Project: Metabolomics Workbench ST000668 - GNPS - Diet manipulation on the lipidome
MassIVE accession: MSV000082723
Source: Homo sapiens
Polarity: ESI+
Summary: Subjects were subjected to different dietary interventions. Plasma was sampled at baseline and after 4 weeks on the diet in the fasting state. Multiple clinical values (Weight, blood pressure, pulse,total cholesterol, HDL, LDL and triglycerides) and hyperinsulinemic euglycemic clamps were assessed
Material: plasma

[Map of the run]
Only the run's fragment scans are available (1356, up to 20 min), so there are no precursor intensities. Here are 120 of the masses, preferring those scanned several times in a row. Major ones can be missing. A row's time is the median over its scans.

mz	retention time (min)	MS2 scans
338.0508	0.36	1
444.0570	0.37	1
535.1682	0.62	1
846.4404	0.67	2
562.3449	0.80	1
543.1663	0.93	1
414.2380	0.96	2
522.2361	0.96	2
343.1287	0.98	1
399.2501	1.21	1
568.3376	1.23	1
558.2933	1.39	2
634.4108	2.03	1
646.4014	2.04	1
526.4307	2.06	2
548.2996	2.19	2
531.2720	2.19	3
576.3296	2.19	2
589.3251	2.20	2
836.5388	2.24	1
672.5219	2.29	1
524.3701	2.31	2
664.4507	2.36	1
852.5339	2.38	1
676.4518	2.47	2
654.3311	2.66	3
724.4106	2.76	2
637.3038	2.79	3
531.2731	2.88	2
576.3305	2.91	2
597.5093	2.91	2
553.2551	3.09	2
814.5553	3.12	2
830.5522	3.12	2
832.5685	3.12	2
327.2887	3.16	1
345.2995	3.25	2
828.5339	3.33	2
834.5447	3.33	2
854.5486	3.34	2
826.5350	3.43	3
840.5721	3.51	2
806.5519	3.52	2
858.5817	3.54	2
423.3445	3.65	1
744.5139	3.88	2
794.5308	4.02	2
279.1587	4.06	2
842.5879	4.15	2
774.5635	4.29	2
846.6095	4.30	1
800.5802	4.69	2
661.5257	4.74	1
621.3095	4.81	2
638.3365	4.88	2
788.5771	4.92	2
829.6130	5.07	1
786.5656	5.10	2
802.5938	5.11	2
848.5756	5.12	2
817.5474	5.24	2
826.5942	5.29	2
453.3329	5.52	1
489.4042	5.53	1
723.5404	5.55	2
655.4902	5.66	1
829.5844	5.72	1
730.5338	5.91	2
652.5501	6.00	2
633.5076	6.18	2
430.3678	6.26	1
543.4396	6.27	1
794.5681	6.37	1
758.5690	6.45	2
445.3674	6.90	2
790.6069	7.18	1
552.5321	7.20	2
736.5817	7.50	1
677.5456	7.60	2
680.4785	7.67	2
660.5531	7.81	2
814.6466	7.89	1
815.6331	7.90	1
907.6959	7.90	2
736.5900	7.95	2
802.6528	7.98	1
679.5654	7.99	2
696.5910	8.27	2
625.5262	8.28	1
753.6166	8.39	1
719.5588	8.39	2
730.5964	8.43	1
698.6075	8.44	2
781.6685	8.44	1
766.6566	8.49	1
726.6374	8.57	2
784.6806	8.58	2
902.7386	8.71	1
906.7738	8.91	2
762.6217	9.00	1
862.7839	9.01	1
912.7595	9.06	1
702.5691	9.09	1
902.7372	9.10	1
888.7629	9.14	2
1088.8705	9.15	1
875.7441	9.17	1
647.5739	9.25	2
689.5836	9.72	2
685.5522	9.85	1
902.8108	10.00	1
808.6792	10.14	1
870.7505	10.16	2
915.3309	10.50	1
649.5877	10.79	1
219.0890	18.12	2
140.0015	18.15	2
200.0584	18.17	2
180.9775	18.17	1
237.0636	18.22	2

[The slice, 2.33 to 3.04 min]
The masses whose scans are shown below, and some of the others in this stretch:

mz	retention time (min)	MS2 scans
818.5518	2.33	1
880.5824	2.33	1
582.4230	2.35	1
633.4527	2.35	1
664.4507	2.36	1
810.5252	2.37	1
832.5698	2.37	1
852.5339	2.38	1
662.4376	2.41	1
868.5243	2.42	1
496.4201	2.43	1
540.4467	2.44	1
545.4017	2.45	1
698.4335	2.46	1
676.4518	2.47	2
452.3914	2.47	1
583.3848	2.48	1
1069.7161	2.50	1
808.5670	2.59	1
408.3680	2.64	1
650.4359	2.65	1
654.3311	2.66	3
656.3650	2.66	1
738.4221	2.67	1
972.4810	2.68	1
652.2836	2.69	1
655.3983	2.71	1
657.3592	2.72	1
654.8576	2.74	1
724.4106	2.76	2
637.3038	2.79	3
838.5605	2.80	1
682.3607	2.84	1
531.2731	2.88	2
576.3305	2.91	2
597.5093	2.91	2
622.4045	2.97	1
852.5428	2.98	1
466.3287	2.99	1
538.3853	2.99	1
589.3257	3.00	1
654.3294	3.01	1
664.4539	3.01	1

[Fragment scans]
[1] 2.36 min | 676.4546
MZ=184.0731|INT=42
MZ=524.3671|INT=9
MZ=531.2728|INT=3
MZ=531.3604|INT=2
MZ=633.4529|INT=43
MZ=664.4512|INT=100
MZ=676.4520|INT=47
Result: Tentative composition C35H67NO9P+.

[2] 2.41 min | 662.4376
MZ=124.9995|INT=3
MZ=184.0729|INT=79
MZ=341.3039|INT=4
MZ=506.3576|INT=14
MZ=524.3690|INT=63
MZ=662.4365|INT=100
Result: Tentative composition C34H65NO9P+. Class: Glycerophospholipids.

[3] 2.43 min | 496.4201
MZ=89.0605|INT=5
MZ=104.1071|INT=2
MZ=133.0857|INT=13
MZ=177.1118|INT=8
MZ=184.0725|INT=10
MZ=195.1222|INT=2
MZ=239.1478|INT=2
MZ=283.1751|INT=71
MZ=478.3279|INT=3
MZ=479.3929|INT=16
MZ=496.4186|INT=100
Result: Assigned product ions: 479.3929 C26H55O7+, 283.1751 C12H27O7+. Ion C26H58NO7+, likely [M+NH4]+ of C26H54O7; structure open. Class: Organooxygen compounds.
Ranked candidates for C26H54O7 [M+NH4]+:
- 0.48 3,6,9,12,15,18-Hexaoxadotriacontan-1-ol, CCCCCCCCCCCCCCOCCOCCOCCOCCOCCOCCO
- 0.05 CCCCCCCCCCCCC(C)OCCOCCOCCOCCOCCOCCO (in silico)
- 0.47 something else

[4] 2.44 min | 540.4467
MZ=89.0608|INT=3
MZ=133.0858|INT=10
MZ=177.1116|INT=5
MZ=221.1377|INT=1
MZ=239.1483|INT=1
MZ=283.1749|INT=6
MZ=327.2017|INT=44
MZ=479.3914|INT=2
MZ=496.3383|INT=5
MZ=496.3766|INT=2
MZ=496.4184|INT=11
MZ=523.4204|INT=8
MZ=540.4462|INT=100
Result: Ion C28H62NO8+, likely [M+NH4]+ of C28H58O8; structure open.
Ranked candidates for C28H58O8 [M+NH4]+:
- 0.26 CCCCCCCCCCCCCCOCCOCCOCCOCCOCCOCCOCCO
- 0.06 CCCCCCCCCCCCC(C)OCCOCCOCCOCCOCCOCCOCCO (in silico)
- 0.68 something else

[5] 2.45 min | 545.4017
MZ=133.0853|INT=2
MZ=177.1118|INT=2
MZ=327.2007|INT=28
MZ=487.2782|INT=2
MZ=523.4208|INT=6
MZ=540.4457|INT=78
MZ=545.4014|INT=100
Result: Elutes with scan 4, and together they fit one molecule, C28H58O8, as [M+NH4]+ there and [M+Na]+ here. The ion is then C28H58NaO8+.

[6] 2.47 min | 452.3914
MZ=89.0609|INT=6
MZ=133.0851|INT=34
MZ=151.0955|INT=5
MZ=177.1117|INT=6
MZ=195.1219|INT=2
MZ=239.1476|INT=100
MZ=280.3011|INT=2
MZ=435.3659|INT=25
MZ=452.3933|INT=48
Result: Peaks explained: 435.3659 C24H51O6+, 239.1476 C10H23O6+. Ion C24H54NO6+, likely [M+NH4]+ of C24H50O6; structure open. Class: Organooxygen compounds.
Ranked candidates for C24H50O6 [M+NH4]+:
- 0.43 CCCCCCCCCCCCCCOCCOCCOCCOCCOCCO
- 0.05 CCCCCCCCCCCCC(C)OCCOCCOCCOCCOCCO (in silico)
- 0.52 something else

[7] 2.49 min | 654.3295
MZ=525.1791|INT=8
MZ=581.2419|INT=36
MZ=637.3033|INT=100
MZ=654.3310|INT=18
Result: Tentatively CC(C)(C)c1ccc(OP2(=O)OCC3(CO2)COP(=O)(Oc2ccc(C(C)(C)C)cc2C(C)(C)C)OC3)c(C(C)(C)C)c1 (C33H50O8P2, [M+NH4]+).
Ranked candidates for C33H50O8P2 [M+NH4]+:
- 0.63 CC(C)(C)c1ccc(OP2(=O)OCC3(CO2)COP(=O)(Oc2ccc(C(C)(C)C)cc2C(C)(C)C)OC3)c(C(C)(C)C)c1
- 0.37 something else

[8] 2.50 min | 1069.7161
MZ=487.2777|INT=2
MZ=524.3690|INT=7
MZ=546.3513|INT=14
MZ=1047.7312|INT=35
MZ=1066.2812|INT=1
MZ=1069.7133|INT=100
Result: Tentative composition C52H108N2NaO14P2+.

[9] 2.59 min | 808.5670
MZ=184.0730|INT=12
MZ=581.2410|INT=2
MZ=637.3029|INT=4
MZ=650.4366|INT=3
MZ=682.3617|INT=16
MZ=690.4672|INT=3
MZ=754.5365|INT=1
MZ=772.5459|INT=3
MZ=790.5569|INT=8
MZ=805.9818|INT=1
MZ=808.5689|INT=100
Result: Losses from the precursor: H2O to 790.5569, 2 H2O to 772.5459.

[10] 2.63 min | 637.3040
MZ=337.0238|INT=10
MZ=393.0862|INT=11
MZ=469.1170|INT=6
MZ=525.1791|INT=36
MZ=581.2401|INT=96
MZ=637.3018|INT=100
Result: Tentative composition C33H51O8P2+. Another ion of the same compound would help confirm this.

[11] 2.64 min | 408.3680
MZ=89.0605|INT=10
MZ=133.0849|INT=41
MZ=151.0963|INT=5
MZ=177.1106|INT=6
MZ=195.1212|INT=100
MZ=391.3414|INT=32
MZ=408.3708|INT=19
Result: Fragment formulas: 391.3414 C22H47O5+, 195.1212 C8H19O5+, 151.0963 C6H15O4+. [M+NH4]+ of C22H46O5; a weak lead is 2-[2-[2-(2-tetradecoxyethoxy)ethoxy]ethoxy]ethanol, CCCCCCCCCCCCCCOCCOCCOCCOCCO or something close to it. Class: Organooxygen compounds.

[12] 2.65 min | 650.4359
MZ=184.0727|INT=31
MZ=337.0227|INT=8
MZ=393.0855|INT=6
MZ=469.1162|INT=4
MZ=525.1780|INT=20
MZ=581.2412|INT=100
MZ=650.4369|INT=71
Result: Tentative composition C33H65NO9P+. Much of the strong signal is not assigned to this ion.

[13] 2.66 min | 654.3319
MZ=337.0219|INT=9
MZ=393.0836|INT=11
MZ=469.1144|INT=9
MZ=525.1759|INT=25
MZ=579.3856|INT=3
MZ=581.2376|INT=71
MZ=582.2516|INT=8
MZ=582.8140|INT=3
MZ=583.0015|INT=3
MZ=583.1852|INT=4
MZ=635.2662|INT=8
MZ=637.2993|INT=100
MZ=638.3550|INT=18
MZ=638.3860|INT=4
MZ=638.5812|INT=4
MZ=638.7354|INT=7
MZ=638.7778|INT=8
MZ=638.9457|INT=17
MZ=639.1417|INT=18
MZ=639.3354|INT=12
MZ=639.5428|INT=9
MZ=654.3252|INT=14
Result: Tentative composition C33H54NO8P2+. The call may need more than this one scan.

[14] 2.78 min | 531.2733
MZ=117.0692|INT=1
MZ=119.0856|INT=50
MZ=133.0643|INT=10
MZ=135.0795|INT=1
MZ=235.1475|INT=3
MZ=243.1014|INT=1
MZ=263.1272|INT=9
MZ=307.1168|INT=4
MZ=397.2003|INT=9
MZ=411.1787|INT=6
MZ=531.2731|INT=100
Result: Tentative composition C33H39O6+. Another ion of the same compound would help confirm this.

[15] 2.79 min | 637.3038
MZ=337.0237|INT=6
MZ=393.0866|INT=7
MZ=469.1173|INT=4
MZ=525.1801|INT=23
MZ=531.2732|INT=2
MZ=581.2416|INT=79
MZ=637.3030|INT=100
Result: Tentative composition C33H51O8P2+. Another ion of the same compound would help confirm this.

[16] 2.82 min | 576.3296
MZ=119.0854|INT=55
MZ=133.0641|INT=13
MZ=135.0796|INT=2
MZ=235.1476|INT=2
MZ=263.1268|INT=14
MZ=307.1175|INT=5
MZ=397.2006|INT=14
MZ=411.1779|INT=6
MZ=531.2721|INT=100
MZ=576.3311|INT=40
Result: Formula candidates: C35H46NO6+, score 0.36; C28H51NO9P+, score 0.34. Losses from the precursor: C2H7N to 531.2721. By mass alone: 119.0854 C9H11+.

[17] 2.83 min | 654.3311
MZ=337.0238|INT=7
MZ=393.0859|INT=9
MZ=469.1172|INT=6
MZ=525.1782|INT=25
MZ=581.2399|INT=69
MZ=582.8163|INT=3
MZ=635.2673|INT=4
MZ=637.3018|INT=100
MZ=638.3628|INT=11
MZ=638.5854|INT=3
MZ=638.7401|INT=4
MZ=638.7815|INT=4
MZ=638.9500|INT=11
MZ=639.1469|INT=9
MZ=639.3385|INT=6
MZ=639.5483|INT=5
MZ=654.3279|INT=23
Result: Peaks explained: 637.3018 C33H51O8P2+, 581.2399 C29H43O8P2+. Tentatively CC(C)(C)c1ccc(OP2(=O)OCC3(CO2)COP(=O)(Oc2ccc(C(C)(C)C)cc2C(C)(C)C)OC3)c(C(C)(C)C)c1 (C33H50O8P2, [M+NH4]+).
Ranked candidates for C33H50O8P2 [M+NH4]+:
- 0.63 CC(C)(C)c1ccc(OP2(=O)OCC3(CO2)COP(=O)(Oc2ccc(C(C)(C)C)cc2C(C)(C)C)OC3)c(C(C)(C)C)c1
- 0.37 something else

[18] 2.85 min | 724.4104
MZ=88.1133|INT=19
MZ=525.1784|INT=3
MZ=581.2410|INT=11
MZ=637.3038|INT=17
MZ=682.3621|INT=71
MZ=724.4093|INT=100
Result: Formula candidates: C34H62NO15+, score 0.43. Losses from the precursor: C3H6 to 682.3621.

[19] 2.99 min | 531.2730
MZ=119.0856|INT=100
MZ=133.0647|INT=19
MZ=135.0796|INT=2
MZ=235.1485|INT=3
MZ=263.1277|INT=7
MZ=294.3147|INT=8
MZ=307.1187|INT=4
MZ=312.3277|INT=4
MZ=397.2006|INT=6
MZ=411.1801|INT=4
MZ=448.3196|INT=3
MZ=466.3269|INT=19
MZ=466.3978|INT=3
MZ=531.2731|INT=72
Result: Tentative composition C33H39O6+. Another ion of the same compound would help confirm this.

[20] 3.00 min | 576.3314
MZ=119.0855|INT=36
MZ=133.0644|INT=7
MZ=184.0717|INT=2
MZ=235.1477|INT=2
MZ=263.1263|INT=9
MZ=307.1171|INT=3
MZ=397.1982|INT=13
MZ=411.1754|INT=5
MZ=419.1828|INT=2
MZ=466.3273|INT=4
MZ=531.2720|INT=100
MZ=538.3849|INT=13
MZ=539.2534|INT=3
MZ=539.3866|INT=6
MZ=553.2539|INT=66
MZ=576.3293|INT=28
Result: Losses from the precursor: C2H7N to 531.2720. By mass alone: 119.0855 C9H11+.

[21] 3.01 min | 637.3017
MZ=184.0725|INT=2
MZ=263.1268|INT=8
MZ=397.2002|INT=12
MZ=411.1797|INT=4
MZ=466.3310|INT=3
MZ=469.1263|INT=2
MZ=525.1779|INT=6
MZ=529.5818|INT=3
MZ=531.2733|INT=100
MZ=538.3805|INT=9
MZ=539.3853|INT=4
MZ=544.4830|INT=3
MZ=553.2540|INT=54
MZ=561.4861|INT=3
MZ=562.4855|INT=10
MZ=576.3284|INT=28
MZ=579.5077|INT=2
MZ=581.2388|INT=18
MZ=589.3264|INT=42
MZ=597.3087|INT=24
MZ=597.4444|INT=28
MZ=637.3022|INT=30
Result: Tentative composition C33H51O8P2+. Another ion of the same compound would help confirm this.

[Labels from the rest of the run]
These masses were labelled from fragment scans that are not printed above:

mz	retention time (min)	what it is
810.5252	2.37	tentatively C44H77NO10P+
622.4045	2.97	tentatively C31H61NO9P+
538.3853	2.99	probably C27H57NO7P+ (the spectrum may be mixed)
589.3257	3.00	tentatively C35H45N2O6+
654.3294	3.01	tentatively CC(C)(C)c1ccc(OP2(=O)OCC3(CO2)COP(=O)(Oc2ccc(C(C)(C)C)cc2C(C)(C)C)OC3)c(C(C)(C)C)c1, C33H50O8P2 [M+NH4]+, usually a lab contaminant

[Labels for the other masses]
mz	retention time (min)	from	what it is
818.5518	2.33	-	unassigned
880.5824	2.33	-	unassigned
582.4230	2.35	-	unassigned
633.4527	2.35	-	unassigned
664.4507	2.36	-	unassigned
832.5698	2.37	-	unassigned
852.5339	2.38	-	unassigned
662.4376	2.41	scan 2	tentatively C34H65NO9P+
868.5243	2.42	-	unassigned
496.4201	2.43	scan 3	probably C26H54O7 [M+NH4]+, in a PEG-type series, so probably a contaminant
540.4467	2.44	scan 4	probably C28H58O8 [M+NH4]+, in a PEG-type series, so probably a contaminant
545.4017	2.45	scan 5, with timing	probably [M+Na]+ of the molecule that gives 540.4467 (C28H58O8), in a PEG-type series, so probably a contaminant
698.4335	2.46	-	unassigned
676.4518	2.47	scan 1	tentatively C35H67NO9P+
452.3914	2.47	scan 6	probably C24H50O6 [M+NH4]+
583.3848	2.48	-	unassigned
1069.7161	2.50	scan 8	tentatively C52H108N2NaO14P2+
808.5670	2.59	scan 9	unassigned
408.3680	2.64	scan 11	tentatively 2-[2-[2-(2-tetradecoxyethoxy)ethoxy]ethoxy]ethanol or an isomer, C22H46O5 [M+NH4]+, usually a lab contaminant
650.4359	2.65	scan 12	tentatively C33H65NO9P+ (the spectrum may be mixed)
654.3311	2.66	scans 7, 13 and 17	tentatively CC(C)(C)c1ccc(OP2(=O)OCC3(CO2)COP(=O)(Oc2ccc(C(C)(C)C)cc2C(C)(C)C)OC3)c(C(C)(C)C)c1, C33H50O8P2 [M+NH4]+, usually a lab contaminant
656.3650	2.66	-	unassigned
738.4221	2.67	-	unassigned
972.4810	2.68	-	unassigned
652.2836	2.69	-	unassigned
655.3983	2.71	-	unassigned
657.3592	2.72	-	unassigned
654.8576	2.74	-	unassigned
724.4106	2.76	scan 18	unassigned
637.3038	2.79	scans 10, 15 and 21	tentatively C33H51O8P2+
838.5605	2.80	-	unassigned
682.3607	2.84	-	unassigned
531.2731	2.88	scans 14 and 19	tentatively C33H39O6+
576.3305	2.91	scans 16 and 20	unassigned
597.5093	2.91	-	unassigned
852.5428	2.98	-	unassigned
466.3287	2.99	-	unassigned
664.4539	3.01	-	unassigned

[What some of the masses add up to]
- At 2.44 min, 2 masses probably come from one molecule, C28H58O8, in a PEG-type series, so probably a contaminant: 540.4467 [M+NH4]+ and 545.4017 [M+Na]+.